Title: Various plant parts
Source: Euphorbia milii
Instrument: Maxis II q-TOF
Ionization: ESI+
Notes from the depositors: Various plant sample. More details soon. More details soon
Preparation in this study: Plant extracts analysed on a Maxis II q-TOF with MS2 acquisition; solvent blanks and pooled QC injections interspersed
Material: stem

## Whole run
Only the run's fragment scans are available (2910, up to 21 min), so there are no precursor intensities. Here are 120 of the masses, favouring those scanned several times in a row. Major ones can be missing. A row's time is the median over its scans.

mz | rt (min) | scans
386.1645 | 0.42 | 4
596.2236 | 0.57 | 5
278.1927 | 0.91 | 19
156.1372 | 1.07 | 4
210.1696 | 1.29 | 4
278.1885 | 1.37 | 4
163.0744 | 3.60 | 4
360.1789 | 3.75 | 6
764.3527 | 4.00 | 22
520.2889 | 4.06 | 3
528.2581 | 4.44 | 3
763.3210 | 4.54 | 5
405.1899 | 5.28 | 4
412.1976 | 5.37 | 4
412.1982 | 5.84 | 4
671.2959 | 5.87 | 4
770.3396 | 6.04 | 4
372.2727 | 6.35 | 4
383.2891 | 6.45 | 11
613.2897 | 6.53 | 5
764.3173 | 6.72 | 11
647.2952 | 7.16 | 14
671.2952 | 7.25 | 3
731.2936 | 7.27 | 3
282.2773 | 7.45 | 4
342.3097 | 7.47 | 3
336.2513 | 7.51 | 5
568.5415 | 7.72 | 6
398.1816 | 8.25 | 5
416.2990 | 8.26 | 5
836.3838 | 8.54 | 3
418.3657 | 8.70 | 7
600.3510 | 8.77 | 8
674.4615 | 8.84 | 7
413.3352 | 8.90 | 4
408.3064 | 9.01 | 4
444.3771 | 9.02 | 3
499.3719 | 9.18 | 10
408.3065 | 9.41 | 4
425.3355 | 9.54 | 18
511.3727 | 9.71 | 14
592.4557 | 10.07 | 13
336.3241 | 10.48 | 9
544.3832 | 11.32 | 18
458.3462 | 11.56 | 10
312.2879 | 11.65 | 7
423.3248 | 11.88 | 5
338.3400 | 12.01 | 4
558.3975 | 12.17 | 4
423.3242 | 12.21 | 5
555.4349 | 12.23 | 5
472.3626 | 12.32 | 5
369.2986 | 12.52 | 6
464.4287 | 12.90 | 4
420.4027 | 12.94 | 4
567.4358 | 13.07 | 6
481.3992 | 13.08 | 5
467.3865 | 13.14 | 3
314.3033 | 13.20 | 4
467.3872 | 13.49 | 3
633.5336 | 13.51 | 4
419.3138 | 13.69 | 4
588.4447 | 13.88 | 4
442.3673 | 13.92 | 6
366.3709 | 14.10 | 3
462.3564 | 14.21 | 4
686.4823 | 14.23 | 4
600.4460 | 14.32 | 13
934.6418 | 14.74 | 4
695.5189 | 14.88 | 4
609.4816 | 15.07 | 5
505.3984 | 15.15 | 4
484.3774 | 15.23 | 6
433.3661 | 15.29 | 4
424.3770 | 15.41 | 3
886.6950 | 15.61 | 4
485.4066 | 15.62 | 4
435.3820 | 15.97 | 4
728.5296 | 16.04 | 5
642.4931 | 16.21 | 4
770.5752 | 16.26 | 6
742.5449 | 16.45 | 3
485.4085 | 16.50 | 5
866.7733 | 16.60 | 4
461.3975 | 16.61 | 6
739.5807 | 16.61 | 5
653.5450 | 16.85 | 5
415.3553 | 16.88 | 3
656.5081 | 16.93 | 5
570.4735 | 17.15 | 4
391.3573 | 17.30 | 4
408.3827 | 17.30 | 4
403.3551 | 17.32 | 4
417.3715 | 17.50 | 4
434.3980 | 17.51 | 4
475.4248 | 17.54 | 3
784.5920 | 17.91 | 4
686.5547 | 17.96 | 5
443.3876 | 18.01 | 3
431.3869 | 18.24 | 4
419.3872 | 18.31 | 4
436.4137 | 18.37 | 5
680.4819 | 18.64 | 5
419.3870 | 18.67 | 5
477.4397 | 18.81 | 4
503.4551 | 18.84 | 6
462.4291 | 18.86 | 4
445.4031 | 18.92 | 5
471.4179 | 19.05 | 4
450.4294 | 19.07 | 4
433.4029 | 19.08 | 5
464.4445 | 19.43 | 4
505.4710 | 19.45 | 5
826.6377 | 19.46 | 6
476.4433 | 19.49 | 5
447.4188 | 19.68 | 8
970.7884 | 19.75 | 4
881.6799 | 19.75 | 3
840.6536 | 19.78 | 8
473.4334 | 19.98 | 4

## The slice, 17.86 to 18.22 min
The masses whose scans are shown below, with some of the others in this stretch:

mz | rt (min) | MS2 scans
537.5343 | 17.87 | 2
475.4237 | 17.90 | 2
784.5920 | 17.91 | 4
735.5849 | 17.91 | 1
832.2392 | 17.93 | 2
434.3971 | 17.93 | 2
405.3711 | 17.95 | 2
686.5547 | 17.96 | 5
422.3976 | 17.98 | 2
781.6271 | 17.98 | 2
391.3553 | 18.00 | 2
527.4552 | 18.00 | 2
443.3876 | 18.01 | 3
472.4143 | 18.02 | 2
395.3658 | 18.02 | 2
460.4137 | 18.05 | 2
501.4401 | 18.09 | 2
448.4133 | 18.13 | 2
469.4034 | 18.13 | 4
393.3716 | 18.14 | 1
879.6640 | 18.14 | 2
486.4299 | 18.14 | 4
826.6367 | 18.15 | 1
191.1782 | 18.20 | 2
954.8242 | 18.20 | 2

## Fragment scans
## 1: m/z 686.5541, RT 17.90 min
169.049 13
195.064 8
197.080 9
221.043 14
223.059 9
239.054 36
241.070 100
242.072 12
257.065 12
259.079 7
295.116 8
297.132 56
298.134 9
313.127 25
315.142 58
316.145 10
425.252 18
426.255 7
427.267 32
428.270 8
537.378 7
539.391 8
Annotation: Tentative composition C39H76NO8+. Estimated probability 0.59.
Peak assignments: 169.049 = C8H9O4+ | 195.064 = C10H11O4+ | 197.080 = C10H13O4+ | 221.043 = C11H9O5+ | 223.059 = C11H11O5+ | 239.054 = C11H11O6+ | 241.070 = C11H13O6+ | 257.065 = C11H13O7+ | 259.079 = C11H15O7+ | 295.116 = C15H19O6+ | 297.132 = C15H21O6+ | 313.127 = C15H21O7+ | 315.142 = C15H23O7+

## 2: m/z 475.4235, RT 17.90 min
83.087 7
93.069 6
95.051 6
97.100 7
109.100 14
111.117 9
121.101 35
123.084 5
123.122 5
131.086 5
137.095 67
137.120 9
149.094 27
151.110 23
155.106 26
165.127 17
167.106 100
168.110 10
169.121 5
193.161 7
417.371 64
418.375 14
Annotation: Fragments with one fitting formula: 111.117 C8H15+, 97.100 C7H13+, 95.051 C6H7O+, 83.087 C6H11+. Formula candidates: C30H55N2O2+, score 0.29.

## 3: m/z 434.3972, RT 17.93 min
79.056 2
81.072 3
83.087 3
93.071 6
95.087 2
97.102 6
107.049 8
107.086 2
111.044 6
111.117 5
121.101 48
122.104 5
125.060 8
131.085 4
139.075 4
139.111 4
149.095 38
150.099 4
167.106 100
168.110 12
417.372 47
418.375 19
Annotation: Formula only (level 4): ion C28H52NO2+; adduct uncertain.
Peak assignments: 93.071 = C7H9+ | 97.102 = C7H13+ | 107.049 = C7H7O+ | 111.044 = C6H7O2+ | 111.117 = C8H15+ | 121.101 = C9H13+ | 125.060 = C7H9O2+ | 139.075 = C8H11O2+ | 149.095 = C10H13O+ | 167.106 = C10H15O2+ | 417.372 = C28H49O2+ (NH3 lost)

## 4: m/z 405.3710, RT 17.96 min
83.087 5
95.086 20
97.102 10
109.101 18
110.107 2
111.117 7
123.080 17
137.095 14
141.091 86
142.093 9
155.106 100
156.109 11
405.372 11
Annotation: Formula candidates: C27H49O2+, score 0.74. Assuming C27H49O2+: fragments: 155.106 C9H15O2+, 141.091 C8H13O2+, 137.095 C9H13O+, 123.080 C8H11O+, 111.117 C8H15+, 109.101 C8H13+, 97.102 C7H13+, 95.086 C7H11+, 83.087 C6H11+.

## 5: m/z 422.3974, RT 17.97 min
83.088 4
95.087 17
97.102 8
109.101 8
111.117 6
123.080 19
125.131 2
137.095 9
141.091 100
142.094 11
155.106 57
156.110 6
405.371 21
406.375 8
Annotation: Mass differences fit NH3 to 405.371. Formula candidates: C27H52NO2+, score 0.87. Assuming C27H52NO2+: fragments: 405.371 C27H49O2+, 155.106 C9H15O2+, 141.091 C8H13O2+, 137.095 C9H13O+, 123.080 C8H11O+, 111.117 C8H15+, 109.101 C8H13+, 97.102 C7H13+, 95.087 C7H11+.

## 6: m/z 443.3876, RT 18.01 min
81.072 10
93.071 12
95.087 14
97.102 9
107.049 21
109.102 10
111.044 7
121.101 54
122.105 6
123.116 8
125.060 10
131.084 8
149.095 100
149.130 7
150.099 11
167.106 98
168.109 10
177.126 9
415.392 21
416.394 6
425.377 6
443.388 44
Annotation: The ion is C30H51O2+. Estimated probability 0.99.
Peak assignments: 93.071 = C7H9+ | 95.087 = C7H11+ | 97.102 = C7H13+ | 107.049 = C7H7O+ | 109.102 = C8H13+ | 111.044 = C6H7O2+ | 121.101 = C9H13+ | 123.116 = C9H15+ | 125.060 = C7H9O2+ | 131.084 = C10H11+ | 149.095 = C10H13O+ | 167.106 = C10H15O2+ | 177.126 = C12H17O+ | 415.392 = C29H51O+ (CO lost) | 425.377 = C30H49O+ (H2O lost) | 443.388 = precursor

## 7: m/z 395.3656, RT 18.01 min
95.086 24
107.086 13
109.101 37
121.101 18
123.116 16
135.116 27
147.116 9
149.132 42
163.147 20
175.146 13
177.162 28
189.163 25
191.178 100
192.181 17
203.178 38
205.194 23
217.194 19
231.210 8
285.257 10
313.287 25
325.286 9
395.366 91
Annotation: Formula candidates: C29H47+, score 0.72. Assuming C29H47+: fragment formulas: 325.286 C24H37+, 313.287 C23H37+, 285.257 C21H33+, 231.210 C17H27+, 217.194 C16H25+, 205.194 C15H25+, 203.178 C15H23+, 191.178 C14H23+, 189.163 C14H21+, 177.162 C13H21+, 175.146 C13H19+, 163.147 C12H19+, 149.132 C11H17+, 147.116 C11H15+, 135.116 C10H15+, 123.116 C9H15+, 121.101 C9H13+, 109.101 C8H13+, 107.086 C8H11+, 95.086 C7H11+.

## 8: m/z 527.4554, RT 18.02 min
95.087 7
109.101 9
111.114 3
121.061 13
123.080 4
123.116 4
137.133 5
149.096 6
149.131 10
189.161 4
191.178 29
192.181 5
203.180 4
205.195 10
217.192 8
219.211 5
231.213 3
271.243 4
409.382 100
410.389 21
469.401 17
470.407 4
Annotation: The ion is C34H59N2O2+. Another ion of the same compound would help confirm this. Estimated probability 0.93.
Peak assignments: 95.087 = C7H11+ | 109.101 = C8H13+ | 123.080 = C8H11O+ | 123.116 = C9H15+ | 137.133 = C10H17+ | 149.096 = C10H13O+ | 149.131 = C11H17+ | 191.178 = C14H23+ | 205.195 = C15H25+ | 219.211 = C16H27+ | 469.401 = C32H53O2+ (C2H6N2 lost)

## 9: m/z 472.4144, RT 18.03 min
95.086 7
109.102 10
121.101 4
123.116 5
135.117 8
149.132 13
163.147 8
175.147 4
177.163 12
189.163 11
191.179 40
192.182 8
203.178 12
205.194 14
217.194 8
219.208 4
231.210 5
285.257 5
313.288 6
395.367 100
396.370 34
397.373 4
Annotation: C31H54NO2+; most likely C31H50O2 as [M+NH4]+. No structure assigned. Estimated probability 0.98.
Peak assignments: 95.086 = C7H11+ | 109.102 = C8H13+ | 121.101 = C9H13+ | 123.116 = C9H15+ | 135.117 = C10H15+ | 149.132 = C11H17+ | 163.147 = C12H19+ | 177.163 = C13H21+ | 189.163 = C14H21+ | 191.179 = C14H23+ | 203.178 = C15H23+ | 205.194 = C15H25+ | 217.194 = C16H25+ | 231.210 = C17H27+ | 285.257 = C21H33+ (C10H21NO2 lost) | 313.288 = C23H37+ (C8H17NO2 lost) | 395.367 = C29H47+ (C2H7NO2 lost)

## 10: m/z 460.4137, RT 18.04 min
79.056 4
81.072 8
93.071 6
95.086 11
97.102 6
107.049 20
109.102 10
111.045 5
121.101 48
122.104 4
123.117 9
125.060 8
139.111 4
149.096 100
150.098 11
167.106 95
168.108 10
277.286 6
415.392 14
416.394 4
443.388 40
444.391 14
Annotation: Tentative composition C30H54NO2+. Estimated probability 0.79.
Peak assignments: 93.071 = C7H9+ | 95.086 = C7H11+ | 97.102 = C7H13+ | 107.049 = C7H7O+ | 109.102 = C8H13+ | 111.045 = C6H7O2+ | 121.101 = C9H13+ | 123.117 = C9H15+ | 125.060 = C7H9O2+ | 139.111 = C9H15O+ | 149.096 = C10H13O+ | 167.106 = C10H15O2+ | 277.286 = C20H37+ (C10H17NO2 lost) | 415.392 = C29H51O+ (CH3NO lost) | 443.388 = C30H51O2+ (NH3 lost)

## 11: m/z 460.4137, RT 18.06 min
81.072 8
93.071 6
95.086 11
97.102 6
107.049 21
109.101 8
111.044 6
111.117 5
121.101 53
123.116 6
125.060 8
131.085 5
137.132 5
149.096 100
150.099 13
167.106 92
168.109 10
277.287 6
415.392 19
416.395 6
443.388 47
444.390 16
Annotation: Tentative composition C30H54NO2+. Estimated probability 0.79.
Peak assignments: 93.071 = C7H9+ | 95.086 = C7H11+ | 97.102 = C7H13+ | 107.049 = C7H7O+ | 109.101 = C8H13+ | 111.044 = C6H7O2+ | 111.117 = C8H15+ | 121.101 = C9H13+ | 123.116 = C9H15+ | 125.060 = C7H9O2+ | 131.085 = C10H11+ | 137.132 = C10H17+ | 149.096 = C10H13O+ | 167.106 = C10H15O2+ | 277.287 = C20H37+ (C10H17NO2 lost) | 415.392 = C29H51O+ (CH3NO lost) | 443.388 = C30H51O2+ (NH3 lost)

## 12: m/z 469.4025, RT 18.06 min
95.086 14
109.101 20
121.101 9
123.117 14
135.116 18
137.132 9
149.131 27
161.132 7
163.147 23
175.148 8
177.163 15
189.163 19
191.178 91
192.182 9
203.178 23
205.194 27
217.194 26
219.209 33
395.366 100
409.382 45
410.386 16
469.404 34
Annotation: The ion is C32H53O2+. Estimated probability 0.99.
Peak assignments: 95.086 = C7H11+ | 109.101 = C8H13+ | 121.101 = C9H13+ | 123.117 = C9H15+ | 135.116 = C10H15+ | 137.132 = C10H17+ | 149.131 = C11H17+ | 161.132 = C12H17+ | 163.147 = C12H19+ | 175.148 = C13H19+ | 177.163 = C13H21+ | 189.163 = C14H21+ | 191.178 = C14H23+ | 203.178 = C15H23+ | 205.194 = C15H25+ | 217.194 = C16H25+ | 219.209 = C16H27+ | 395.366 = C29H47+ (C3H6O2 lost) | 409.382 = C30H49+ (C2H4O2 lost) | 469.404 = precursor

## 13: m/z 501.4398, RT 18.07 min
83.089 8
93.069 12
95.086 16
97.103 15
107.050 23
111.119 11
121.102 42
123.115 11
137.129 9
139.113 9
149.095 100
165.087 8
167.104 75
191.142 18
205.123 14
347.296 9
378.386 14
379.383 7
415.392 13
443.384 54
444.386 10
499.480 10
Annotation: Tentative composition C32H57N2O2+. Another ion of the same compound would help confirm this. Estimated probability 0.76.
Peak assignments: 93.069 = C7H9+ | 95.086 = C7H11+ | 97.103 = C7H13+ | 107.050 = C7H7O+ | 121.102 = C9H13+ | 123.115 = C9H15+ | 139.113 = C9H15O+ | 149.095 = C10H13O+ | 167.104 = C10H15O2+ | 191.142 = C13H19O+ | 205.123 = C13H17O2+ | 347.296 = C23H39O2+ (C9H18N2 lost) | 415.392 = C29H51O+ (C3H6N2O lost) | 443.384 = C30H51O2+ (C2H6N2 lost)

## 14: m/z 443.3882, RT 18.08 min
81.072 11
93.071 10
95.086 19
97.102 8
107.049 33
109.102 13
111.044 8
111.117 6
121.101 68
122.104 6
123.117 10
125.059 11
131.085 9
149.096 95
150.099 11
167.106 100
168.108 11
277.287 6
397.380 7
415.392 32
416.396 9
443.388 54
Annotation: The ion is C30H51O2+. Estimated probability 0.99.
Peak assignments: 93.071 = C7H9+ | 95.086 = C7H11+ | 97.102 = C7H13+ | 107.049 = C7H7O+ | 109.102 = C8H13+ | 111.044 = C6H7O2+ | 111.117 = C8H15+ | 121.101 = C9H13+ | 123.117 = C9H15+ | 125.059 = C7H9O2+ | 131.085 = C10H11+ | 149.096 = C10H13O+ | 167.106 = C10H15O2+ | 277.287 = C20H37+ (C10H14O2 lost) | 397.380 = C29H49+ (CH2O2 lost) | 415.392 = C29H51O+ (CO lost) | 443.388 = precursor

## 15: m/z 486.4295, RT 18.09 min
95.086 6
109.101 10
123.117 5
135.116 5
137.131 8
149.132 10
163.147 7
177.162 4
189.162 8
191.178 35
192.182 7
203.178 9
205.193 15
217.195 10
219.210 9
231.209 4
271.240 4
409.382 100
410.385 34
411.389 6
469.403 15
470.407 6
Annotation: C32H56NO2+; most likely C32H52O2 as [M+NH4]+. No structure assigned. Estimated probability 0.93. Likely class: Prenol lipids.
Structure candidates for C32H52O2 [M+NH4]+, most likely first: 19% lupeol acetate, C=C(C)C1CCC2(C)CCC3(C)C(CCC4C5(C)CCC(OC(C)=O)C(C)(C)C5CCC43C)C12 | 12% taraxasterol acetate, C=C1CCC2(C)CCC3(C)C(CCC4C5(C)CCC(OC(C)=O)C(C)(C)C5CCC43C)C2C1C | 9% Germanicol acetate, CC(=O)OC1CCC2(C)C(CCC3(C)C2CCC2C4=CC(C)(C)CCC4(C)CCC23C)C1(C)C | 60% other
Peak assignments: 95.086 = C7H11+ | 109.101 = C8H13+ | 123.117 = C9H15+ | 135.116 = C10H15+ | 137.131 = C10H17+ | 149.132 = C11H17+ | 163.147 = C12H19+ | 189.162 = C14H21+ | 191.178 = C14H23+ | 203.178 = C15H23+ | 205.193 = C15H25+ | 217.195 = C16H25+ | 219.210 = C16H27+ | 409.382 = C30H49+ (C2H7NO2 lost) | 469.403 = C32H53O2+ (NH3 lost)

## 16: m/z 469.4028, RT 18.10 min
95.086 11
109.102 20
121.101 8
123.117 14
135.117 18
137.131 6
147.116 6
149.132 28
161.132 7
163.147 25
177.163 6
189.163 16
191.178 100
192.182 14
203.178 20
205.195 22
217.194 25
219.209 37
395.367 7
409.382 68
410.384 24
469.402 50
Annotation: The ion is C32H53O2+. Estimated probability 0.99.
Peak assignments: 95.086 = C7H11+ | 109.102 = C8H13+ | 121.101 = C9H13+ | 123.117 = C9H15+ | 135.117 = C10H15+ | 137.131 = C10H17+ | 147.116 = C11H15+ | 149.132 = C11H17+ | 161.132 = C12H17+ | 163.147 = C12H19+ | 177.163 = C13H21+ | 189.163 = C14H21+ | 191.178 = C14H23+ | 203.178 = C15H23+ | 205.195 = C15H25+ | 217.194 = C16H25+ | 219.209 = C16H27+ | 395.367 = C29H47+ (C3H6O2 lost) | 409.382 = C30H49+ (C2H4O2 lost) | 469.402 = precursor

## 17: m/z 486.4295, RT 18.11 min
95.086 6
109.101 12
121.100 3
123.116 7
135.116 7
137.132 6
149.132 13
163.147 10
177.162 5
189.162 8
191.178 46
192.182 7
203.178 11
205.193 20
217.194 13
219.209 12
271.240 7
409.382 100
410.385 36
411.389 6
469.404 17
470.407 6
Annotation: C32H56NO2+; most likely C32H52O2 as [M+NH4]+. No structure assigned. Estimated probability 0.93.
Structure candidates for C32H52O2 [M+NH4]+, most likely first: 19% lupeol acetate, C=C(C)C1CCC2(C)CCC3(C)C(CCC4C5(C)CCC(OC(C)=O)C(C)(C)C5CCC43C)C12 | 12% taraxasterol acetate, C=C1CCC2(C)CCC3(C)C(CCC4C5(C)CCC(OC(C)=O)C(C)(C)C5CCC43C)C2C1C | 9% Germanicol acetate, CC(=O)OC1CCC2(C)C(CCC3(C)C2CCC2C4=CC(C)(C)CCC4(C)CCC23C)C1(C)C | 60% other
Peak assignments: 95.086 = C7H11+ | 109.101 = C8H13+ | 123.116 = C9H15+ | 135.116 = C10H15+ | 137.132 = C10H17+ | 149.132 = C11H17+ | 163.147 = C12H19+ | 177.162 = C13H21+ | 189.162 = C14H21+ | 191.178 = C14H23+ | 203.178 = C15H23+ | 205.193 = C15H25+ | 217.194 = C16H25+ | 219.209 = C16H27+ | 271.240 = C20H31+ | 409.382 = C30H49+ (C2H7NO2 lost) | 469.404 = C32H53O2+ (NH3 lost)

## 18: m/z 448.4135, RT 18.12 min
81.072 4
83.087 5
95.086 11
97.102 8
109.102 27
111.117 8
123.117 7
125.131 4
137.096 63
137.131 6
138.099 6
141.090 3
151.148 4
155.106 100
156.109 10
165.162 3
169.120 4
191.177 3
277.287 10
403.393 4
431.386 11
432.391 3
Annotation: Tentative composition C29H54NO2+. Estimated probability 0.77.
Peak assignments: 83.087 = C6H11+ | 95.086 = C7H11+ | 97.102 = C7H13+ | 109.102 = C8H13+ | 111.117 = C8H15+ | 123.117 = C9H15+ | 125.131 = C9H17+ | 137.096 = C9H13O+ | 137.131 = C10H17+ | 151.148 = C11H19+ | 155.106 = C9H15O2+ | 169.120 = C10H17O2+ | 277.287 = C20H37+ (C9H17NO2 lost) | 403.393 = C28H51O+ (CH3NO lost) | 431.386 = C29H51O2+ (NH3 lost)

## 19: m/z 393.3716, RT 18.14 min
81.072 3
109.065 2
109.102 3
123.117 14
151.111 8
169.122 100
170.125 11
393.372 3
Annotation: C26H49O2+; most likely C26H48O2 as [M+H]+. No structure assigned. Estimated probability 0.78.
Peak assignments: 123.117 = C9H15+ | 151.111 = C10H15O+ | 169.122 = C10H17O2+ | 393.372 = precursor

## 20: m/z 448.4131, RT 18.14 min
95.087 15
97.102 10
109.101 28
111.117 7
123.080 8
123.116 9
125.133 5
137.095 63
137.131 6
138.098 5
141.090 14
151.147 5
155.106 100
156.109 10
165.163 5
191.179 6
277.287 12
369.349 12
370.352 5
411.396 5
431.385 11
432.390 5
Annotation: Tentative composition C29H54NO2+. Estimated probability 0.77.
Peak assignments: 95.087 = C7H11+ | 97.102 = C7H13+ | 109.101 = C8H13+ | 111.117 = C8H15+ | 123.080 = C8H11O+ | 123.116 = C9H15+ | 125.133 = C9H17+ | 137.095 = C9H13O+ | 137.131 = C10H17+ | 141.090 = C8H13O2+ | 151.147 = C11H19+ | 155.106 = C9H15O2+ | 165.163 = C12H21+ | 191.179 = C14H23+ | 277.287 = C20H37+ (C9H17NO2 lost) | 369.349 = C27H45+ | 431.385 = C29H51O2+ (NH3 lost)

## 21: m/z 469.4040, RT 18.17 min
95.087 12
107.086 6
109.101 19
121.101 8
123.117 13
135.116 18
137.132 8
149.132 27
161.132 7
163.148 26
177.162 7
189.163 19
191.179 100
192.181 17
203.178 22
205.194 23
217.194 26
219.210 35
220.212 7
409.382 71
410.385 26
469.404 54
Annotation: The ion is C32H53O2+. Estimated probability 0.99.
Peak assignments: 95.087 = C7H11+ | 107.086 = C8H11+ | 109.101 = C8H13+ | 121.101 = C9H13+ | 123.117 = C9H15+ | 135.116 = C10H15+ | 137.132 = C10H17+ | 149.132 = C11H17+ | 161.132 = C12H17+ | 163.148 = C12H19+ | 177.162 = C13H21+ | 189.163 = C14H21+ | 191.179 = C14H23+ | 203.178 = C15H23+ | 205.194 = C15H25+ | 217.194 = C16H25+ | 219.210 = C16H27+ | 409.382 = C30H49+ (C2H4O2 lost) | 469.404 = precursor

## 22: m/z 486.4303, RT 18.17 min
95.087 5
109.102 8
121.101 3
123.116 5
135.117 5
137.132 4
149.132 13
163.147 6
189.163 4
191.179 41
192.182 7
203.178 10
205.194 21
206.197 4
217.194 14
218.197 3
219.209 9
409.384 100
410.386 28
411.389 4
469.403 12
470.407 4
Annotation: C32H56NO2+; most likely C32H52O2 as [M+NH4]+. No structure assigned. Estimated probability 0.93.
Structure candidates for C32H52O2 [M+NH4]+, most likely first: 19% lupeol acetate, C=C(C)C1CCC2(C)CCC3(C)C(CCC4C5(C)CCC(OC(C)=O)C(C)(C)C5CCC43C)C12 | 12% taraxasterol acetate, C=C1CCC2(C)CCC3(C)C(CCC4C5(C)CCC(OC(C)=O)C(C)(C)C5CCC43C)C2C1C | 9% Germanicol acetate, CC(=O)OC1CCC2(C)C(CCC3(C)C2CCC2C4=CC(C)(C)CCC4(C)CCC23C)C1(C)C | 60% other
Peak assignments: 95.087 = C7H11+ | 109.102 = C8H13+ | 123.116 = C9H15+ | 135.117 = C10H15+ | 149.132 = C11H17+ | 163.147 = C12H19+ | 189.163 = C14H21+ | 191.179 = C14H23+ | 203.178 = C15H23+ | 205.194 = C15H25+ | 217.194 = C16H25+ | 219.209 = C16H27+ | 409.384 = C30H49+ (C2H7NO2 lost) | 469.403 = C32H53O2+ (NH3 lost)

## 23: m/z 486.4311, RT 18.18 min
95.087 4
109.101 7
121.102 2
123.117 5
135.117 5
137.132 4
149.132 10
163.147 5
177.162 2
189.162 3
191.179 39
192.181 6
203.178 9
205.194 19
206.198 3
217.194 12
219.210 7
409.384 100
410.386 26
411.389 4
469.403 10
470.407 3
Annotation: The ion is C32H56NO2+. Estimated probability 0.99. Likely class: Prenol lipids.
Peak assignments: 95.087 = C7H11+ | 109.101 = C8H13+ | 123.117 = C9H15+ | 135.117 = C10H15+ | 137.132 = C10H17+ | 149.132 = C11H17+ | 163.147 = C12H19+ | 191.179 = C14H23+ | 203.178 = C15H23+ | 205.194 = C15H25+ | 217.194 = C16H25+ | 219.210 = C16H27+ | 409.384 = C30H49+ (C2H7NO2 lost) | 469.403 = C32H53O2+ (NH3 lost)

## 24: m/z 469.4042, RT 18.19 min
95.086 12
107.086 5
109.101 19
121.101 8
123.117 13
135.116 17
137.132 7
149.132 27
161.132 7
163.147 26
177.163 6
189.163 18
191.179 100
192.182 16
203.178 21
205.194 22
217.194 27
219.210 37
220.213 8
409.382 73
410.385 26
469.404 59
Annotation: The ion is C32H53O2+. Estimated probability 0.99.
Peak assignments: 95.086 = C7H11+ | 107.086 = C8H11+ | 109.101 = C8H13+ | 121.101 = C9H13+ | 123.117 = C9H15+ | 135.116 = C10H15+ | 137.132 = C10H17+ | 149.132 = C11H17+ | 161.132 = C12H17+ | 163.147 = C12H19+ | 177.163 = C13H21+ | 189.163 = C14H21+ | 191.179 = C14H23+ | 203.178 = C15H23+ | 205.194 = C15H25+ | 217.194 = C16H25+ | 219.210 = C16H27+ | 409.382 = C30H49+ (C2H4O2 lost) | 469.404 = precursor

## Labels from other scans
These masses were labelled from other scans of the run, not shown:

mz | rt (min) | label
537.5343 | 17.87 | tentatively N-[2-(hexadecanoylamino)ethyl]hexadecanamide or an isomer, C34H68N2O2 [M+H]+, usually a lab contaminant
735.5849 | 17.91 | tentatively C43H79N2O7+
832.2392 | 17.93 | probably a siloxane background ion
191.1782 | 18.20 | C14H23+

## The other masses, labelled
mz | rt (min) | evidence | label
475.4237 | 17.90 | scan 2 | not assigned
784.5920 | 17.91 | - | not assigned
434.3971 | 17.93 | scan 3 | C28H52NO2+
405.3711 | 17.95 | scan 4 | not assigned
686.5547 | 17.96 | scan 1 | tentatively C39H76NO8+
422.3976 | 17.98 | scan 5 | not assigned
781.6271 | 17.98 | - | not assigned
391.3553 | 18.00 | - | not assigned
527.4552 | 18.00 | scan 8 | probably C34H59N2O2+
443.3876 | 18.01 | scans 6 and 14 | C30H51O2+
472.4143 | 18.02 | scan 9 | probably C31H50O2 [M+NH4]+
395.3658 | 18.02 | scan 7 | not assigned
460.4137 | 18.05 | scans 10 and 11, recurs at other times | tentatively C30H54NO2+ (perhaps background, or a peak's tail)
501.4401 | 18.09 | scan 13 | tentatively C32H57N2O2+
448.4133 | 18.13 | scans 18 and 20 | tentatively C29H54NO2+
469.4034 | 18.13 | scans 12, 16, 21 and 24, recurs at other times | C32H53O2+ (perhaps background, or a peak's tail)
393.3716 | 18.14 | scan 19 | probably C26H48O2 [M+H]+
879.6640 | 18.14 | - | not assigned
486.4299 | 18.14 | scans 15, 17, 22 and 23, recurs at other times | probably C32H52O2 [M+NH4]+ (perhaps background, or a peak's tail)
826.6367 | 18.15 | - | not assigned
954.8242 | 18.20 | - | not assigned